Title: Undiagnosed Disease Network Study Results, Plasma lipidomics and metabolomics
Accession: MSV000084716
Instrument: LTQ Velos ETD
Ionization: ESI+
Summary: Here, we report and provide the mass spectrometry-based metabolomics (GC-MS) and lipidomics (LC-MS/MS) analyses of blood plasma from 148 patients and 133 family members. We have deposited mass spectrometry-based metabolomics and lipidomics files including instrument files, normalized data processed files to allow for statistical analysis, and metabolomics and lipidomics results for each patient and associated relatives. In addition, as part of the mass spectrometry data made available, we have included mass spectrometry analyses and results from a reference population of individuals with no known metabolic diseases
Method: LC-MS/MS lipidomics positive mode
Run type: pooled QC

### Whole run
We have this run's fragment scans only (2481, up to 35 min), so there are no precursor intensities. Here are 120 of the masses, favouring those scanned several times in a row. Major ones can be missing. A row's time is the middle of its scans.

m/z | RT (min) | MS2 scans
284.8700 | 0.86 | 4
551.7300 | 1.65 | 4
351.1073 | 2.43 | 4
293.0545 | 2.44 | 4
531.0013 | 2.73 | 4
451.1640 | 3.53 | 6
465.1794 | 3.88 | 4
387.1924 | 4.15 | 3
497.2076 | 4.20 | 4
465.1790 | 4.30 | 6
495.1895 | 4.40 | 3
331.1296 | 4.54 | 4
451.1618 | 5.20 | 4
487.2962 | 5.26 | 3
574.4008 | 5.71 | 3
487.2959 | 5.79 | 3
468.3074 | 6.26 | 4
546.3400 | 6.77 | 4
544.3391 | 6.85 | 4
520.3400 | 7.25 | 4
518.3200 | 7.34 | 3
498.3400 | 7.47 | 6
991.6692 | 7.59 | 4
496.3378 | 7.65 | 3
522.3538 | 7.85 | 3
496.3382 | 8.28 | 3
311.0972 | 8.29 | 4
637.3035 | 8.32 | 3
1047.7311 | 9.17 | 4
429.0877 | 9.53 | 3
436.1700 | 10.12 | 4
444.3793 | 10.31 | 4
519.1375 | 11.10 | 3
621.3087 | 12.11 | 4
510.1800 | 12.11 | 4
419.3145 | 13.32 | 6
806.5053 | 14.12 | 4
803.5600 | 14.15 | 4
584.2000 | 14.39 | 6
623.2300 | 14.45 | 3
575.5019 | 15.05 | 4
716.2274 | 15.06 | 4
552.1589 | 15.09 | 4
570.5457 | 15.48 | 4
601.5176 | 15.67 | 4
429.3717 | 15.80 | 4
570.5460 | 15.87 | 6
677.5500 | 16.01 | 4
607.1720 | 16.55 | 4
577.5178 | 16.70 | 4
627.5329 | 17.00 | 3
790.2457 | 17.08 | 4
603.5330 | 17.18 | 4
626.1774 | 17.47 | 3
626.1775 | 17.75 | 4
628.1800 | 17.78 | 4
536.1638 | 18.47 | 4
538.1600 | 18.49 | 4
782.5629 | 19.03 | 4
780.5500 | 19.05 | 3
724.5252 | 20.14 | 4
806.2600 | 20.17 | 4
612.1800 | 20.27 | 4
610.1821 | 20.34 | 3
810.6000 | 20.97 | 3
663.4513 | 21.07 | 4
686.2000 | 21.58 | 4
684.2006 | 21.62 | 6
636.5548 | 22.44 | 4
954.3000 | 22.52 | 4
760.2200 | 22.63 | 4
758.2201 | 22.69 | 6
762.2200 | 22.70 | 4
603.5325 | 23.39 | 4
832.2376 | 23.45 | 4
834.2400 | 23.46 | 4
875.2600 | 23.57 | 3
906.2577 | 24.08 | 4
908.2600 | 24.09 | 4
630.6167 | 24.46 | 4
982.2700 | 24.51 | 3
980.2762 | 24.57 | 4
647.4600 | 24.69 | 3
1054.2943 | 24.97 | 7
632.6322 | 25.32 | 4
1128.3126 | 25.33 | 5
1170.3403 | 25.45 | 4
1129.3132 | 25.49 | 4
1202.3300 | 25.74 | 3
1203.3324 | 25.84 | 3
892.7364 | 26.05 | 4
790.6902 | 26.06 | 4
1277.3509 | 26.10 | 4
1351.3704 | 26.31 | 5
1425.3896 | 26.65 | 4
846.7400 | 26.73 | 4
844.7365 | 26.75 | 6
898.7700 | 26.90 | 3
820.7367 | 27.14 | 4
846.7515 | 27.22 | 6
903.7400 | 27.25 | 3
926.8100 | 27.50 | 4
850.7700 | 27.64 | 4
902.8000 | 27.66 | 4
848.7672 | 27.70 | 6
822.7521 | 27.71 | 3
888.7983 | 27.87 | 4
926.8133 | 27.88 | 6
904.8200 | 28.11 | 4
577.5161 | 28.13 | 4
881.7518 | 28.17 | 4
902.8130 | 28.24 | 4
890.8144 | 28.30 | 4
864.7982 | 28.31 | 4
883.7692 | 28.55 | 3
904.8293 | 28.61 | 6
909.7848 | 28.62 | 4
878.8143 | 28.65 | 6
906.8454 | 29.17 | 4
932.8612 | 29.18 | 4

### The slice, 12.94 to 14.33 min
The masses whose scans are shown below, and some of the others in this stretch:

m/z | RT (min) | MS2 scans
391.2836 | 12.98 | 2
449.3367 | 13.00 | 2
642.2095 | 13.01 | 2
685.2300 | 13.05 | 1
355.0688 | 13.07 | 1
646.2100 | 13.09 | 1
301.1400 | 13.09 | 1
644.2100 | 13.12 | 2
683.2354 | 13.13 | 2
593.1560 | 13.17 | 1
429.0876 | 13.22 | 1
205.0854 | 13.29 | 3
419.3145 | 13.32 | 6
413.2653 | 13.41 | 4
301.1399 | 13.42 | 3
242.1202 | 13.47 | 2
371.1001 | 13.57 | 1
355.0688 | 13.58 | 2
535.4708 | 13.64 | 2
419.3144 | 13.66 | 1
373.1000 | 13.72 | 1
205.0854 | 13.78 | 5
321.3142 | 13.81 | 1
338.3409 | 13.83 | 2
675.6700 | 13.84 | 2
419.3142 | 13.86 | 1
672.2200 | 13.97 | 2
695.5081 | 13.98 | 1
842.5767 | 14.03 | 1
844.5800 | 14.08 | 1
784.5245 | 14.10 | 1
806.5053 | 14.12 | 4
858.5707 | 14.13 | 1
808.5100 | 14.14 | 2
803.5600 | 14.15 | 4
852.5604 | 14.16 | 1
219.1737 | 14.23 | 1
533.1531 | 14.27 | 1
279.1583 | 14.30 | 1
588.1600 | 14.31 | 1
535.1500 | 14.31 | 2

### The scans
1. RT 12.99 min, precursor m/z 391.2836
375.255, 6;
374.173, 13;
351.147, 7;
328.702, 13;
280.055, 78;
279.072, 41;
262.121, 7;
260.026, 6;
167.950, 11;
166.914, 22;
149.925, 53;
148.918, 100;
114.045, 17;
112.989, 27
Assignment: Tentative composition C24H39O4+. This scan alone may not settle the call. Much of the strong signal is not assigned to this ion.

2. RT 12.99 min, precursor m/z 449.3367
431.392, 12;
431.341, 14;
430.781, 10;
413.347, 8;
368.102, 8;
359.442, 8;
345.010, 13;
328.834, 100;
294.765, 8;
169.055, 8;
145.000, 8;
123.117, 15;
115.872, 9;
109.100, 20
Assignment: Tentative composition C26H45N2O4+. This scan alone may not settle the call.

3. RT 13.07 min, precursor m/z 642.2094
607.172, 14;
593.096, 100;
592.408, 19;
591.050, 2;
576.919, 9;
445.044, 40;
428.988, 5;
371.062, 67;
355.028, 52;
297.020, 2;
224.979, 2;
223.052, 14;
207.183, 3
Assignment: Likely siloxane background ion. This scan alone may not settle the call. Estimated probability 0.93.

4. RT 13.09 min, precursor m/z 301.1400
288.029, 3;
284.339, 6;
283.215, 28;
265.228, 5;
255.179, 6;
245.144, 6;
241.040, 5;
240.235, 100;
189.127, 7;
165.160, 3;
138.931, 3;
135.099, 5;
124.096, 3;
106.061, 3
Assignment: Composition C16H22NaO4+; not identified further. This ion alone may not settle the call.

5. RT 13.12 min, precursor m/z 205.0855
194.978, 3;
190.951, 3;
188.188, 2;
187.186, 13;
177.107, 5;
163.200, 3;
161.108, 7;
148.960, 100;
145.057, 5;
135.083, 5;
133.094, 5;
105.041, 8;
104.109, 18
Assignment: Tentative composition C12H13O3+. This scan alone may not settle the call. Much of the strong signal is not assigned to this ion.

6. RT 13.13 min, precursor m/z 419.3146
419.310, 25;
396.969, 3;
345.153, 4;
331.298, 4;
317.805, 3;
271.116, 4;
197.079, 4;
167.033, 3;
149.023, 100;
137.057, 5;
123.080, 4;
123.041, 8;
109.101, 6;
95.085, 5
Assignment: Fragments: 331.298 C23H39O+, 149.023 C8H5O3+, 109.101 C8H13+, 95.085 C7H11+. Tentatively Diisononyl phthalate, CC(C)CCCCCCOC(=O)c1ccccc1C(=O)OCCCCCCC(C)C or a related isomer (C26H42O4, [M+H]+). Estimated probability 0.60. Likely class: Benzene and substituted derivatives.

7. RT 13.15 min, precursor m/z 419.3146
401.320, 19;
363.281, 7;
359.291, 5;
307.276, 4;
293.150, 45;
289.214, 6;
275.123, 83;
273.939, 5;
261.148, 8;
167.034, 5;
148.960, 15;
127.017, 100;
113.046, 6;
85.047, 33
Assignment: Tentative composition C26H43O4+. Much of the strong signal is not assigned to this ion.

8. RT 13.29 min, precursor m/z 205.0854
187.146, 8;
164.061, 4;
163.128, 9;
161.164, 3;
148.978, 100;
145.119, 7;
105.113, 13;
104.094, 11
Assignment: Tentative composition C12H13O3+. This scan alone may not settle the call. Much of the strong signal is not assigned to this ion.

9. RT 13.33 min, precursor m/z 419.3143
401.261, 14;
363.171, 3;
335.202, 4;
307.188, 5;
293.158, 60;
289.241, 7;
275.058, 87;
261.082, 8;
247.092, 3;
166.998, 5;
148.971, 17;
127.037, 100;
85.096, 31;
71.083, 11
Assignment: Composition C26H43O4+; not identified further. This scan alone may not settle the call. Much of the strong signal is not assigned to this ion.

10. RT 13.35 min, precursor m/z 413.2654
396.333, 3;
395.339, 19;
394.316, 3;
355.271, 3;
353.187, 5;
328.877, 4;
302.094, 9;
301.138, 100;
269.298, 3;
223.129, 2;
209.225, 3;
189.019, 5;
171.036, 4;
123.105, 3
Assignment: Tentative composition C24H38NaO4+.

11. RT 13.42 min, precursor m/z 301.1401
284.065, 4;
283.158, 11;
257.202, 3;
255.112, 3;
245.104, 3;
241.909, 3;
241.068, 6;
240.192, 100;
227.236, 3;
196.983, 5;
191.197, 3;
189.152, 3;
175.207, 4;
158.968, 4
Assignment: Composition C16H22NaO4+; not identified further. This ion alone may not settle the call.

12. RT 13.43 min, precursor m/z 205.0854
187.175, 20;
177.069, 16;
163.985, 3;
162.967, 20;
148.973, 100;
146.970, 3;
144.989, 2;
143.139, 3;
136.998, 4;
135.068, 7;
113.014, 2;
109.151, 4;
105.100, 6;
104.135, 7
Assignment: Tentative composition C12H13O3+. This scan alone may not settle the call. Much of the strong signal is not assigned to this ion.

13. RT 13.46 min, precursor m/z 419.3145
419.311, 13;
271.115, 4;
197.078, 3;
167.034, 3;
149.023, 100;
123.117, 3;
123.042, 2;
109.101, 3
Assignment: C26H43O4+; most likely C26H42O4 as [M+H]+. No structure assigned. Estimated probability 0.81. Likely class: Benzene and substituted derivatives.
Structure candidates for C26H42O4 [M+H]+, most likely first: Diisononyl phthalate, CC(C)CCCCCCOC(=O)c1ccccc1C(=O)OCCCCCCC(C)C, p=9%; Dinonyl phthalate, CCCCCCCCCOC(=O)c1ccccc1C(=O)OCCCCCCCCC, p=7%; Octyl decyl phthalate, CCCCCCCCCCOC(=O)c1ccccc1C(=O)OCCCCCCCC, p=6%; 1-O-heptyl 2-O-(9-methyldecyl) benzene-1,2-dicarboxylate, CCCCCCCOC(=O)c1ccccc1C(=O)OCCCCCCCCC(C)C, p=5%; bis(2-ethylheptyl) benzene-1,2-dicarboxylate, CCCCCC(CC)COC(=O)c1ccccc1C(=O)OCC(CC)CCCCC, p=5%; other, p=68%

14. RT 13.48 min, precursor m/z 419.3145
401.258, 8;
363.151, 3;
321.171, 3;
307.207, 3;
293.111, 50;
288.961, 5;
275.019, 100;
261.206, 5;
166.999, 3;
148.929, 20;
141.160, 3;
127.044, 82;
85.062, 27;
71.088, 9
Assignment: Composition C26H43O4+; not identified further. This scan alone may not settle the call. Much of the strong signal is not assigned to this ion.

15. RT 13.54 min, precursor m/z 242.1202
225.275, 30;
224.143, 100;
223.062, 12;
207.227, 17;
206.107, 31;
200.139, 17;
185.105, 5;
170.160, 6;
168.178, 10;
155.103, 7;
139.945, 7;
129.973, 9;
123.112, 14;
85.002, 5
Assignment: Tentative composition C12H20NO2S+. This scan alone may not settle the call. Much of the strong signal is not assigned to this ion.

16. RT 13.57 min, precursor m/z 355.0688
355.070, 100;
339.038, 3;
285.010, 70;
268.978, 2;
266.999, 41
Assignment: Likely siloxane background ion. Estimated probability 0.95.

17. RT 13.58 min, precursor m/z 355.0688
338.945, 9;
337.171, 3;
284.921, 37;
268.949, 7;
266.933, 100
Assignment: Likely inorganic or metal-containing ion. Estimated probability 0.65.

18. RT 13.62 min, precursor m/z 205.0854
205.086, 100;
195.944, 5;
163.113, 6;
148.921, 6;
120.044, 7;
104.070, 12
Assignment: Tentative composition C12H13O3+.

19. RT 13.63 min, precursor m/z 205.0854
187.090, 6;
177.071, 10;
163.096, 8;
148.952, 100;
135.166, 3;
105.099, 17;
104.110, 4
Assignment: Tentative composition C12H13O3+. This scan alone may not settle the call. Much of the strong signal is not assigned to this ion.

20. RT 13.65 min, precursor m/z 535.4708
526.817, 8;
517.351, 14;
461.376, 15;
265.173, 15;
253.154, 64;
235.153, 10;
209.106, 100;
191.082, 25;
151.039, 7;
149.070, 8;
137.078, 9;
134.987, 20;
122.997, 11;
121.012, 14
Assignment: Composition C34H63O4+; not identified further. This scan alone may not settle the call. Much of the strong signal is not assigned to this ion.

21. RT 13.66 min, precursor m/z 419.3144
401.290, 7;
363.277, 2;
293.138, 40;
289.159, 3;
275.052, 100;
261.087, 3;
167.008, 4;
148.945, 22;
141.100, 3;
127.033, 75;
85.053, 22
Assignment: Composition C26H43O4+; not identified further. This scan alone may not settle the call. Much of the strong signal is not assigned to this ion.

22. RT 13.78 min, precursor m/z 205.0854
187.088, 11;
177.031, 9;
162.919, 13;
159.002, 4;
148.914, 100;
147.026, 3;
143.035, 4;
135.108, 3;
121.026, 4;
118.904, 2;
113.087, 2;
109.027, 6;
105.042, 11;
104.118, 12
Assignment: Tentative composition C12H13O3+. This scan alone may not settle the call. Much of the strong signal is not assigned to this ion.

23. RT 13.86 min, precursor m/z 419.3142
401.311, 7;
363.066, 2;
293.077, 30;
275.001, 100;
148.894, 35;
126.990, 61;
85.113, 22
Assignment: Composition C26H43O4+; not identified further. This scan alone may not settle the call. Much of the strong signal is not assigned to this ion.

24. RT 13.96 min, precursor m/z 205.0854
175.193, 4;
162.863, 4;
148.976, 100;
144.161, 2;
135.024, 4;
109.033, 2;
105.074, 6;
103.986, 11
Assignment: Tentative composition C12H13O3+. This scan alone may not settle the call. Much of the strong signal is not assigned to this ion.

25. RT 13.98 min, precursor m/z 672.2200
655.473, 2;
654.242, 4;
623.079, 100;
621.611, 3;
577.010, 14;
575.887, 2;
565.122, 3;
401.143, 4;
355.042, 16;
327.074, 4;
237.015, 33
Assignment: Likely siloxane background ion. This scan alone may not settle the call. Estimated probability 0.93.

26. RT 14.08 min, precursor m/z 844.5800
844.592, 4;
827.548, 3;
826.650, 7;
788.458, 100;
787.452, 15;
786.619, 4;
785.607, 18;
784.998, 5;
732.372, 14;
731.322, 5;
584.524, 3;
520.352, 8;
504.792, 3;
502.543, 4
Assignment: Tentative composition C49H83NO8P+. This scan alone may not settle the call. Much of the strong signal is not assigned to this ion.

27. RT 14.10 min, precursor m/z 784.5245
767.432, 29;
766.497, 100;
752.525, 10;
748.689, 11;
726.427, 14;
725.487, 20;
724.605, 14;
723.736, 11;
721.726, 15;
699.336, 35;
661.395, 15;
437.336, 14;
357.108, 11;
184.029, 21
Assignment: Tentative composition C48H70N3O6+. This ion alone may not settle the call.

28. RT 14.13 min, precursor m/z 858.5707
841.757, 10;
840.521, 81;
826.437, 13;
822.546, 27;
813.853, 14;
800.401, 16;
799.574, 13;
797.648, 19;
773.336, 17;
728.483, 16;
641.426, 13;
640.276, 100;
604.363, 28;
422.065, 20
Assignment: Tentative composition C49H80NO11+. Much of the strong signal is not assigned to this ion.

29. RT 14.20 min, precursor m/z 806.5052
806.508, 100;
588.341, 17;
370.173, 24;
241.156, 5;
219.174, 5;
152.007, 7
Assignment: Tentatively CC(C)Cc1cc(Cn2c(=O)n(Cc3cc(CC(C)C)c(O)c(C(C)(C)C)c3)c(=O)n(Cc3cc(CC(C)C)c(O)c(C(C)(C)C)c3)c2=O)cc(C(C)(C)C)c1O or a related isomer (C48H69N3O6, [M+Na]+). Estimated probability 0.51.

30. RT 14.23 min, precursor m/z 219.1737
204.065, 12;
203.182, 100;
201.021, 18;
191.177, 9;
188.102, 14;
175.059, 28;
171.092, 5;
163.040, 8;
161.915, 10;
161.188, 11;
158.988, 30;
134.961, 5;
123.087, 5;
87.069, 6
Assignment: Composition C15H23O+; not identified further. This scan alone may not settle the call. Much of the strong signal is not assigned to this ion.

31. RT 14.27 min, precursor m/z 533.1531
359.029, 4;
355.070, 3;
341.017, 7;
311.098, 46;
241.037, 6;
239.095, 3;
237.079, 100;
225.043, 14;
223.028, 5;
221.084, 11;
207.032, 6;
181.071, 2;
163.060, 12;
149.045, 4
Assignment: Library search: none. Candidate ion formulas, none certain: C20H29N4O11S+ 0.27.

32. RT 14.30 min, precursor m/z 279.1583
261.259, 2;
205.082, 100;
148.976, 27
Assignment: Tentative composition C16H23O4+. Much of the strong signal is not assigned to this ion.

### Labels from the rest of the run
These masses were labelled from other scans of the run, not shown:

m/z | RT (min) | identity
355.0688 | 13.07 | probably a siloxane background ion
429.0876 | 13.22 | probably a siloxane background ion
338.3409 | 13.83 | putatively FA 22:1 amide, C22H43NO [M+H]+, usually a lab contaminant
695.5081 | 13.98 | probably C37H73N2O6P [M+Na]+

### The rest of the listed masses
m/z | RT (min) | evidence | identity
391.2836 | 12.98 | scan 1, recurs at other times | tentatively C24H39O4+ (the spectrum may be mixed) (perhaps background, or a peak's tail)
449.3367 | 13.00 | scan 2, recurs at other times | tentatively C26H45N2O4+ (perhaps background, or a peak's tail)
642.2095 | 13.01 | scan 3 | probably a siloxane background ion
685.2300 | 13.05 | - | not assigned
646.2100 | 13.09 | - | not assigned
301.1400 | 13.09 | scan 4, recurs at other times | probably C16H22NaO4+ (perhaps background, or a peak's tail)
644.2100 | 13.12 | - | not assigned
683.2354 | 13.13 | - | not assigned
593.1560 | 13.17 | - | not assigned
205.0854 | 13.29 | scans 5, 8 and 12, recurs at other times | tentatively C12H13O3+ (the spectrum may be mixed) (perhaps background, or a peak's tail)
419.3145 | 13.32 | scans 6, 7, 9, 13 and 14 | tentatively Diisononyl phthalate or an isomer, C26H42O4 [M+H]+, usually a lab contaminant
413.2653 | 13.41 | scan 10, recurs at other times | tentatively C24H38NaO4+ (perhaps background, or a peak's tail)
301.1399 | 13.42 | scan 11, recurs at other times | probably C16H22NaO4+ (perhaps background, or a peak's tail)
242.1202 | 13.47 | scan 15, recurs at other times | tentatively C12H20NO2S+ (the spectrum may be mixed) (perhaps background, or a peak's tail)
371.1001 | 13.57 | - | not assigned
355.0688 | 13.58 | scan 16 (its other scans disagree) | probably a siloxane background ion
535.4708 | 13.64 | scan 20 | probably C34H63O4+ (the spectrum may be mixed)
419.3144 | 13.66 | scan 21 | probably C26H43O4+ (the spectrum may be mixed)
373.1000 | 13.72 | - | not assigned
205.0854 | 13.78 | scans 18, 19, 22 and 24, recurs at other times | tentatively C12H13O3+ (perhaps background, or a peak's tail)
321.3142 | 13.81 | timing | probably [M+H-NH3]+ of the molecule that gives 338.3409 (putatively FA 22:1 amide), usually a lab contaminant
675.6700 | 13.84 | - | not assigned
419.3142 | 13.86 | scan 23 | probably C26H43O4+ (the spectrum may be mixed)
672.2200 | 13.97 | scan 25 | probably a siloxane background ion
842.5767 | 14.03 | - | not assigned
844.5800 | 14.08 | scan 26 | tentatively C49H83NO8P+ (the spectrum may be mixed)
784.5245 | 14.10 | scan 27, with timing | probably [M+H]+ of the molecule that gives 806.5053 (C48H69N3O6), usually a lab contaminant
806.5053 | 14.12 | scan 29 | tentatively CC(C)Cc1cc(Cn2c(=O)n(Cc3cc(CC(C)C)c(O)c(C(C)(C)C)c3)c(=O)n(Cc3cc(CC(C)C)c(O)c(C(C)(C)C)c3)c2=O)cc(C(C)(C)C)c1O or an isomer, C48H69N3O6 [M+Na]+, usually a lab contaminant
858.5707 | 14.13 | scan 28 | tentatively C49H80NO11+ (the spectrum may be mixed)
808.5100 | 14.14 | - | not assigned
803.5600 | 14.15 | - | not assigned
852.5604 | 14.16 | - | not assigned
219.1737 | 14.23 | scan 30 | probably C15H23O+ (the spectrum may be mixed)
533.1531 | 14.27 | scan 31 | not assigned
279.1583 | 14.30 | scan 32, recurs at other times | tentatively C16H23O4+ (the spectrum may be mixed) (perhaps background, or a peak's tail)
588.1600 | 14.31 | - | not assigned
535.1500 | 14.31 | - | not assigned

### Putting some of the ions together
- At 13.83 min, 2 masses probably come from one molecule, putatively FA 22:1 amide (C22H43NO), usually a lab contaminant: 338.3409 [M+H]+ and 321.3142 [M+H-NH3]+.
- At 14.12 min, 2 masses probably come from one molecule, tentatively CC(C)Cc1cc(Cn2c(=O)n(Cc3cc(CC(C)C)c(O)c(C(C)(C)C)c3)c(=O)n(Cc3cc(CC(C)C)c(O)c(C(C)(C)C)c3)c2=O)cc(C(C)(C)C)c1O or an isomer (C48H69N3O6), usually a lab contaminant: 806.5053 [M+Na]+ and 784.5245 [M+H]+.